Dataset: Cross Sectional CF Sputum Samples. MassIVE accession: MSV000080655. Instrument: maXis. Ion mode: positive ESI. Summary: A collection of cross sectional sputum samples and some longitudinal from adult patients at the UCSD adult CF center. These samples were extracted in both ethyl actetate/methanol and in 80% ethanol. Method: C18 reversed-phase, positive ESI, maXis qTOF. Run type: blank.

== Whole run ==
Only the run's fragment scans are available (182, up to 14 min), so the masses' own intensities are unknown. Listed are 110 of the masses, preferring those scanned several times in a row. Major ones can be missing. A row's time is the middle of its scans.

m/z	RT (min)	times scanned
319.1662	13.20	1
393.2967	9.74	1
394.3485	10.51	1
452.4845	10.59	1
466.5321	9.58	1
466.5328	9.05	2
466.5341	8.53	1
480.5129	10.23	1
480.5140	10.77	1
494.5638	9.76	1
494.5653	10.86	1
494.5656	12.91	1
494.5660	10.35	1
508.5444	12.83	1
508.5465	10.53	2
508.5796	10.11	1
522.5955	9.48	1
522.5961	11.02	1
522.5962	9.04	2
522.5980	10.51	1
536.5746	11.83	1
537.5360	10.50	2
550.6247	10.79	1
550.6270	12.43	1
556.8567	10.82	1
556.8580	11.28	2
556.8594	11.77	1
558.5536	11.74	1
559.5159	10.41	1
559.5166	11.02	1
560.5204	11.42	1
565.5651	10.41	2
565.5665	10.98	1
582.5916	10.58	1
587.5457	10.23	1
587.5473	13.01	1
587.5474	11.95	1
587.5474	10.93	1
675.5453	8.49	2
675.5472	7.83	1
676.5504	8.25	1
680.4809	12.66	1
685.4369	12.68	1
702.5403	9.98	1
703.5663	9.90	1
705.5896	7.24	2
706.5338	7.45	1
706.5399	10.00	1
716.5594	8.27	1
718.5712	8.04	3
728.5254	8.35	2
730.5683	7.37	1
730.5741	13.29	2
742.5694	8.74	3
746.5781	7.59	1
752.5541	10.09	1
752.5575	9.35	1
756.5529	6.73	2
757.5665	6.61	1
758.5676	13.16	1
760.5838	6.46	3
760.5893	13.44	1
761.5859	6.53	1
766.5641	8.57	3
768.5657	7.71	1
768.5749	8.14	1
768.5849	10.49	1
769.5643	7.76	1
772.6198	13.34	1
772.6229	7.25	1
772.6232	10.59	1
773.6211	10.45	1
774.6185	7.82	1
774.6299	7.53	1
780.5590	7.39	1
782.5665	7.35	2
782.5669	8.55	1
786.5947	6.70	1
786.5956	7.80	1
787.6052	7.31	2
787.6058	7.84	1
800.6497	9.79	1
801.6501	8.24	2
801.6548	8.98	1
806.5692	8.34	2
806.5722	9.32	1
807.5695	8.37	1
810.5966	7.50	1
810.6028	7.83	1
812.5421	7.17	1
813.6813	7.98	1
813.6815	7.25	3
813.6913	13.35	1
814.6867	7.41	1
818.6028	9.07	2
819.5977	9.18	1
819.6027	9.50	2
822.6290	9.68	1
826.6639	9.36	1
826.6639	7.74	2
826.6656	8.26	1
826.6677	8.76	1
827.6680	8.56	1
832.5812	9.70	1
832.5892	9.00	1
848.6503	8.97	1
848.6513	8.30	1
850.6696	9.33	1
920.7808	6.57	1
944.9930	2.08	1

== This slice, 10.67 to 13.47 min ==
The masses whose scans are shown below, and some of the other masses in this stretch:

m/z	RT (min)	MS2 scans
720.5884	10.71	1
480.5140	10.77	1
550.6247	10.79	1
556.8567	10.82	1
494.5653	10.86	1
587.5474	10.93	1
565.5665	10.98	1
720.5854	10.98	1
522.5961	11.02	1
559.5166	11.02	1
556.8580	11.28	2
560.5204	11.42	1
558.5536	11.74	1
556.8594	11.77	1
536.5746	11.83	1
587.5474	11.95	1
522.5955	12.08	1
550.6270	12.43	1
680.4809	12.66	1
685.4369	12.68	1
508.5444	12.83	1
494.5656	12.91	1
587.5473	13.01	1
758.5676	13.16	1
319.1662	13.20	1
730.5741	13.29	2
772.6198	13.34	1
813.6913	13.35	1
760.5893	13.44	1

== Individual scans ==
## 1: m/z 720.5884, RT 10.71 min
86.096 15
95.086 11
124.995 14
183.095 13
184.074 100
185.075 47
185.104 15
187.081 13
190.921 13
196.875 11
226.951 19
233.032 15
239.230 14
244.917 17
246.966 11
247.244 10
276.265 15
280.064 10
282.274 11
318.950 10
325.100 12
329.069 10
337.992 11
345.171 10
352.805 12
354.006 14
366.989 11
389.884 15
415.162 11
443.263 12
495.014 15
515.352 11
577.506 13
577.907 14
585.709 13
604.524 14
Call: Level 3: PC O-32:0 | C40H82NO7P | [M+H]+.
Peak formulas, by exact mass: 95.086 C7H11+ | 86.096 C5H12N+

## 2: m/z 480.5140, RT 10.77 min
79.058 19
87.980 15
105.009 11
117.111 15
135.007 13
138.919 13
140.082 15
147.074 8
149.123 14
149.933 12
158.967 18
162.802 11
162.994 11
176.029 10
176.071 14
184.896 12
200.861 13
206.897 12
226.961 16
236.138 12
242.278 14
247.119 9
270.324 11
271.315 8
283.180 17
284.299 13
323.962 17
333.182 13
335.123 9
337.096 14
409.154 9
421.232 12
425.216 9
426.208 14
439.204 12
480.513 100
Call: Ion formula probably C32H66NO+. This scan alone may not settle the call. Some main peaks are unassigned, so the spectrum may be mixed.

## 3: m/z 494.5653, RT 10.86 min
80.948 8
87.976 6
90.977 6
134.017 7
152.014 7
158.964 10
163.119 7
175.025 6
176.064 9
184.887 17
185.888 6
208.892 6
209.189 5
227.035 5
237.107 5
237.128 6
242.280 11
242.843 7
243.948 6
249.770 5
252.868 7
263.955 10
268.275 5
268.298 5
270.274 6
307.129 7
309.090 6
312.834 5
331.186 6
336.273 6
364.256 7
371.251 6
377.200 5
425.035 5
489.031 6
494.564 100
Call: Ion formula probably C34H72N+.

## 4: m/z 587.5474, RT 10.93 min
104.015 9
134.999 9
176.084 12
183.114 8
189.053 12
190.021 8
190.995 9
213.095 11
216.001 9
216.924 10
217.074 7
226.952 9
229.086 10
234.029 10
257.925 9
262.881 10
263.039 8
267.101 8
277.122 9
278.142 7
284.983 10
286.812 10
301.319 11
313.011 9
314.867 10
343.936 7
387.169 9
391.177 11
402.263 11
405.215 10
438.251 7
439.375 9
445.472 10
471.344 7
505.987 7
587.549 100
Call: Ion formula probably C36H72N2NaO2+. This ion alone may not settle the call.

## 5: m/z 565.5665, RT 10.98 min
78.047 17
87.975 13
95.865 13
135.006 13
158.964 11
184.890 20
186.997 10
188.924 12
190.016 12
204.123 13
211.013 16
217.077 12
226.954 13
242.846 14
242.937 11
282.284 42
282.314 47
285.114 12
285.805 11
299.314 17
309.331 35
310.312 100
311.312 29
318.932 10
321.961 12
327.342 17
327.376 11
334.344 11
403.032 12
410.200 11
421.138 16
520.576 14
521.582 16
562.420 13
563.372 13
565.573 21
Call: Ion formula probably C36H73N2O2+. Some main peaks are unassigned, so the spectrum may be mixed.

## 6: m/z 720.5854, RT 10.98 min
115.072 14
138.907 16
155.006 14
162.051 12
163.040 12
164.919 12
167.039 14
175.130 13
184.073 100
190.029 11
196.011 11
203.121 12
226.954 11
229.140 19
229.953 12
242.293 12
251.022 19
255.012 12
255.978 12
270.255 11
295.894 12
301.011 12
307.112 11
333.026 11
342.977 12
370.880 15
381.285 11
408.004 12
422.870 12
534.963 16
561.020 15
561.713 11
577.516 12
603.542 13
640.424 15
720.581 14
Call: Level 3: PC O-32:0 | C40H82NO7P | [M+H]+.
Peak formulas, by exact mass: 577.516 C37H69O4+ | 163.040 C9H7O3+

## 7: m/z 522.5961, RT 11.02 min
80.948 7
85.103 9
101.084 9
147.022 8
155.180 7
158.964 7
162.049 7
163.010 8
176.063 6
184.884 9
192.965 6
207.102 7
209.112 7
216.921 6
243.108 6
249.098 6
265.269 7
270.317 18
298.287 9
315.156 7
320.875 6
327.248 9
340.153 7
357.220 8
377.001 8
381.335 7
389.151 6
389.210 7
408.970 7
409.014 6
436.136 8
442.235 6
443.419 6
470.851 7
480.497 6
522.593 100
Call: Ion formula probably C36H76N+.

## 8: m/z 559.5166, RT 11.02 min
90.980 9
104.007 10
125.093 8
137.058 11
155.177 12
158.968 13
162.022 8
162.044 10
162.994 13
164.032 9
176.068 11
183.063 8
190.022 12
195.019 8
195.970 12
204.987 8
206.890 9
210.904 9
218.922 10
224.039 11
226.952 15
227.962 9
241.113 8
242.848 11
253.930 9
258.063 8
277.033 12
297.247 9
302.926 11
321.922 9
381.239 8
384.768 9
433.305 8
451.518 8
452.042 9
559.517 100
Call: Ion formula probably C34H68N2NaO2+. This ion alone may not settle the call.

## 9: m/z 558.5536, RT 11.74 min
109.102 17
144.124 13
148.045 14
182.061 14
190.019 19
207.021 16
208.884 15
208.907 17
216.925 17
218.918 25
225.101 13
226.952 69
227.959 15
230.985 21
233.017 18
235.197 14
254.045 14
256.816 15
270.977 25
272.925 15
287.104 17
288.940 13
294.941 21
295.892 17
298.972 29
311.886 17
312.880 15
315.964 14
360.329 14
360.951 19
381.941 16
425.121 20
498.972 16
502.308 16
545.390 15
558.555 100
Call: Fragments with one fitting formula: 144.124 C5H14N5+, 109.102 C8H13+. No formula scored well. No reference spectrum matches.

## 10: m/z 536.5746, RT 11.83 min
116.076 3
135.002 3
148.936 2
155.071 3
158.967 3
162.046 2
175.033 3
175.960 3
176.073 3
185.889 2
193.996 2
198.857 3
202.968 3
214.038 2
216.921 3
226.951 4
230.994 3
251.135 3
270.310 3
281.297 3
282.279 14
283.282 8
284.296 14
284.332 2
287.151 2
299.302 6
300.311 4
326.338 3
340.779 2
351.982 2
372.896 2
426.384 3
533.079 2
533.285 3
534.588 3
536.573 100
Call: Ion formula probably C36H74NO+.

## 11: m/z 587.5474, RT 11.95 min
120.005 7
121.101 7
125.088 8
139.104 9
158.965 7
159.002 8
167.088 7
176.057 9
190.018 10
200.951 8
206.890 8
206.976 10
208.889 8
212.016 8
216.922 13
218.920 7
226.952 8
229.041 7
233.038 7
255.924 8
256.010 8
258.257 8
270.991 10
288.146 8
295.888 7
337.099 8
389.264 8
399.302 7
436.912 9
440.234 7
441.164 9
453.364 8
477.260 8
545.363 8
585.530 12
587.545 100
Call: Composition C36H72N2NaO2+; not identified further. This ion alone may not settle the call.

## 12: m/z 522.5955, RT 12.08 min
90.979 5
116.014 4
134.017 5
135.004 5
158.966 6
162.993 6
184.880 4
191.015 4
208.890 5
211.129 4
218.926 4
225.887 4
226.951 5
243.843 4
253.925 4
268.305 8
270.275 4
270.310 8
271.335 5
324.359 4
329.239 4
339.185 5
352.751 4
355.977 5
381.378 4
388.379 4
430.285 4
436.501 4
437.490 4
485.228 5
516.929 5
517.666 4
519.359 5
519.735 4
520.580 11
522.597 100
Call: Ion formula probably C36H76N+.

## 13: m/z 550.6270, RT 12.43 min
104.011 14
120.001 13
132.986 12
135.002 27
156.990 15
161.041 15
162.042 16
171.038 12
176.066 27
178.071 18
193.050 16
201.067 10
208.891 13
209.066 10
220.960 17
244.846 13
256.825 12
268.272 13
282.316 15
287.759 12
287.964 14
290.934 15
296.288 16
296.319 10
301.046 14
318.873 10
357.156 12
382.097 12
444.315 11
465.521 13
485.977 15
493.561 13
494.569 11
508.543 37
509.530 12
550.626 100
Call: Ion formula probably C38H80N+. Some main peaks are unassigned, so the spectrum may be mixed.

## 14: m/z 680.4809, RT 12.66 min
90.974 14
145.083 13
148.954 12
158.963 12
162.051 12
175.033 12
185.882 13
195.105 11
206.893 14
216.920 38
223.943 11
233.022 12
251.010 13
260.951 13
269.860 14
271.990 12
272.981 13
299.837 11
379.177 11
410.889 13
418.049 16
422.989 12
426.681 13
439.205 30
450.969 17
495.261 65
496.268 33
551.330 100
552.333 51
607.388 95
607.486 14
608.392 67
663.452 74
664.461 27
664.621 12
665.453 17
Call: Tentatively Tris(2,4-di-tert-butylphenyl)phosphate, CC(C)(C)c1ccc(OP(=O)(Oc2ccc(C(C)(C)C)cc2C(C)(C)C)Oc2ccc(C(C)(C)C)cc2C(C)(C)C)c(C(C)(C)C)c1 or a related isomer (C42H63O4P, [M+NH4]+).

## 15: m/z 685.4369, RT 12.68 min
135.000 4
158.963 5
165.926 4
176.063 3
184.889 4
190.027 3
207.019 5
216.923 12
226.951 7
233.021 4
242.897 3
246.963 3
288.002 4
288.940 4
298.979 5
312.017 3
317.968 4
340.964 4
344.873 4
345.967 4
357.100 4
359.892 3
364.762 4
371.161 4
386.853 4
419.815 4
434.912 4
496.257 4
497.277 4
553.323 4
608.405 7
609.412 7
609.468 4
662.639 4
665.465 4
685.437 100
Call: Elutes with scan 14, and the two masses fit one molecule, C42H63O4P, as [M+NH4]+ there and [M+Na]+ here. The ion is then C42H63NaO4P+.

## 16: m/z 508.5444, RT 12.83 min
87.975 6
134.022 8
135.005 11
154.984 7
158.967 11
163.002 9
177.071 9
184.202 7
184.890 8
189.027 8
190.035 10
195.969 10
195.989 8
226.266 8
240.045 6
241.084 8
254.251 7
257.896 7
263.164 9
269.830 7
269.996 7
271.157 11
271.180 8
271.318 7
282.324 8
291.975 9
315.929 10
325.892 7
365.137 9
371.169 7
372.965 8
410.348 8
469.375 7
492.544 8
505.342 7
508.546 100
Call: Ion formula probably C34H70NO+. This scan alone may not settle the call.

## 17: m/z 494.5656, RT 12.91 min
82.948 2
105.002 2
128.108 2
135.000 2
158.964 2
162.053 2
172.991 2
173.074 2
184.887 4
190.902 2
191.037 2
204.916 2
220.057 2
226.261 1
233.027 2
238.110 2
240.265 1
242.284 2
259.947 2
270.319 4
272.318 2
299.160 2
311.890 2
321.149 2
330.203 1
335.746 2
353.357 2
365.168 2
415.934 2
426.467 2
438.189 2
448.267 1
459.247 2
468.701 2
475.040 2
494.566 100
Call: Ion formula probably C34H72N+.

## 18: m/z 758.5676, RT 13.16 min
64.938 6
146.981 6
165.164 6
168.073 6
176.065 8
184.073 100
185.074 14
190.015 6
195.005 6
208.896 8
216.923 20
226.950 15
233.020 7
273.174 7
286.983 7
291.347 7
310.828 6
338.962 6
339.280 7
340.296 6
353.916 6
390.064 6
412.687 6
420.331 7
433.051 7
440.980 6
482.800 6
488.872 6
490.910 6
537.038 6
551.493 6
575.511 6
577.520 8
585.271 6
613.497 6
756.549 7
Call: Likely formula C42H80NO8P ([M+H]+, ion C42H81NO8P+). (p = 0.80). Class: Glycerophospholipids.
Peak formulas, by exact mass: 613.497 C36H70O5P+ | 577.520 C37H69O4+ | 233.020 C8H10O6P+ | 195.005 C5H8O6P+ | 165.164 C12H21+

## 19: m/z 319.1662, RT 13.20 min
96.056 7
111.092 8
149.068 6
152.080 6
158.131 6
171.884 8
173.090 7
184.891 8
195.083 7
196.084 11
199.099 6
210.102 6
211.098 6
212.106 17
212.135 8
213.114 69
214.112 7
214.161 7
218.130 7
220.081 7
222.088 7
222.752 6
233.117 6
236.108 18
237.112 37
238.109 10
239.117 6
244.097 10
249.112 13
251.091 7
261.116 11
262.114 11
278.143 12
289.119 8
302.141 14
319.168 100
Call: Ion formula probably C18H19N6+. (p = 0.57).
Peak formulas, by exact mass: 319.168 C18H19N6+ precursor | 302.141 C18H16N5+ (loss of NH3) | 289.119 C16H13N6+ (loss of C2H6) | 249.112 C15H13N4+ (loss of C3H6N2) | 238.109 C13H12N5+ (loss of C5H7N) | 237.112 C14H13N4+ (loss of C4H6N2) | 213.114 C12H13N4+ | 212.106 C12H12N4+• | 211.098 C12H11N4+ | 210.102 C13H12N3+ | 199.099 C11H11N4+ | 111.092 C6H11N2+ | 96.056 C4H6N3+
Ranked candidates for C18H18N6 [M+H]+: Bandrowski's base, NC1=CC(=Nc2ccc(N)cc2)C(N)=CC1=Nc1ccc(N)cc1, p=45% | something else, p=55%

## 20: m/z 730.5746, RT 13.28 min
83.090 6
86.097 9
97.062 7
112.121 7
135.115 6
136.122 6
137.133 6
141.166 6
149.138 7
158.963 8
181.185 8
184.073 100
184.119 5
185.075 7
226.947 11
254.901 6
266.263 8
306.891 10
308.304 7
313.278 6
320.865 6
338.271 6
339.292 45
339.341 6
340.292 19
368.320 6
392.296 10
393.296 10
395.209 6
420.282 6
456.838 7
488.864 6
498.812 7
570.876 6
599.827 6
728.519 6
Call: Composition C41H81NO7P+; not identified further. (p = 0.92). Class: Glycerophospholipids.
Peak formulas, by exact mass: 392.296 C27H38NO+ | 338.271 C20H36NO3+ | 137.133 C10H17+ | 86.097 C5H12N+

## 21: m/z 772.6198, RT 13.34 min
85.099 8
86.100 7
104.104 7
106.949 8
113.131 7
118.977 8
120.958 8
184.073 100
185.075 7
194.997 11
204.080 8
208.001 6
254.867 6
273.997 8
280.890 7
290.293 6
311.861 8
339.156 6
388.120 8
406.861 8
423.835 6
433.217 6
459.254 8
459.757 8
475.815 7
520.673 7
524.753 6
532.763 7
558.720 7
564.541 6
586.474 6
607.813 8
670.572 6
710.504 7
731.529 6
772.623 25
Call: ether phosphatidylcholine; PC O-36:2; C44H86NO7P; [M+H]+.
Peak formulas, by exact mass: 772.623 C44H87NO7P+ precursor | 339.156 C14H28O7P+ | 208.001 C5H7NO6P+ | 204.080 C15H10N+

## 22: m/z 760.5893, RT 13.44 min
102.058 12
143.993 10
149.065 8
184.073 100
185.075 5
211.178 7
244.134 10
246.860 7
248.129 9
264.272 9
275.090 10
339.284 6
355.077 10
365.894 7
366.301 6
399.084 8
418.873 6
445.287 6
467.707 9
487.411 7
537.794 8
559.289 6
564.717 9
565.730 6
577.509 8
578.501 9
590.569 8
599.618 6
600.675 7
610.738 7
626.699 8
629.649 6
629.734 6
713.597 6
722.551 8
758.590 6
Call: A weak lead: PC 34:1, C42H82NO8P, [M+H]+. This scan alone may not settle the call. (p = 0.62).
Peak formulas, by exact mass: 366.301 C22H40NO3+ | 248.129 C14H18NO3+ | 244.134 C15H18NO2+ | 143.993 C4H2NO5+

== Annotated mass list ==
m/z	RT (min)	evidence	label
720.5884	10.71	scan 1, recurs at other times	PC O-32:0, C40H82NO7P [M+H]+ (perhaps background, or a peak's tail)
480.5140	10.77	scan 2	tentatively C32H66NO+ (the spectrum may be mixed)
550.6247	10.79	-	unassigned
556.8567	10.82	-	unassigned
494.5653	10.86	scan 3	tentatively C34H72N+
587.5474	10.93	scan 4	tentatively C36H72N2NaO2+
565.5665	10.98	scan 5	tentatively C36H73N2O2+ (the spectrum may be mixed)
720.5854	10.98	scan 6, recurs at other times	PC O-32:0, C40H82NO7P [M+H]+ (perhaps background, or a peak's tail)
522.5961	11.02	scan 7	tentatively C36H76N+
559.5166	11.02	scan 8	tentatively C34H68N2NaO2+
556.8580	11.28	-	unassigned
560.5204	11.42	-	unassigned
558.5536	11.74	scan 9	unassigned
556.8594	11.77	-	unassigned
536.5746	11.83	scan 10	tentatively C36H74NO+
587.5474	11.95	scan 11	probably C36H72N2NaO2+
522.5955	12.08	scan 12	tentatively C36H76N+
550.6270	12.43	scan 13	tentatively C38H80N+ (the spectrum may be mixed)
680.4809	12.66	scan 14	tentatively Tris(2,4-di-tert-butylphenyl)phosphate or an isomer, C42H63O4P [M+NH4]+, usually a lab contaminant
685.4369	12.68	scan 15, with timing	probably [M+Na]+ of the molecule that gives 680.4809 (tentatively Tris(2,4-di-tert-butylphenyl)phosphate or an isomer), usually a lab contaminant
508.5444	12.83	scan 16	tentatively C34H70NO+
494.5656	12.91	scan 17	tentatively C34H72N+
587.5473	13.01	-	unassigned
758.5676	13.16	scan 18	probably C42H80NO8P [M+H]+
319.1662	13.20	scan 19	tentatively C18H19N6+
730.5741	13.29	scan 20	C41H81NO7P+
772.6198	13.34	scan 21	PC O-36:2, C44H86NO7P [M+H]+
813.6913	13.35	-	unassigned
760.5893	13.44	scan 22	tentatively PC 34:1, C42H82NO8P [M+H]+

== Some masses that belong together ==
- At 12.66 min, 2 masses probably come from one molecule, tentatively Tris(2,4-di-tert-butylphenyl)phosphate or an isomer (C42H63O4P), usually a lab contaminant: 680.4809 [M+NH4]+ and 685.4369 [M+Na]+.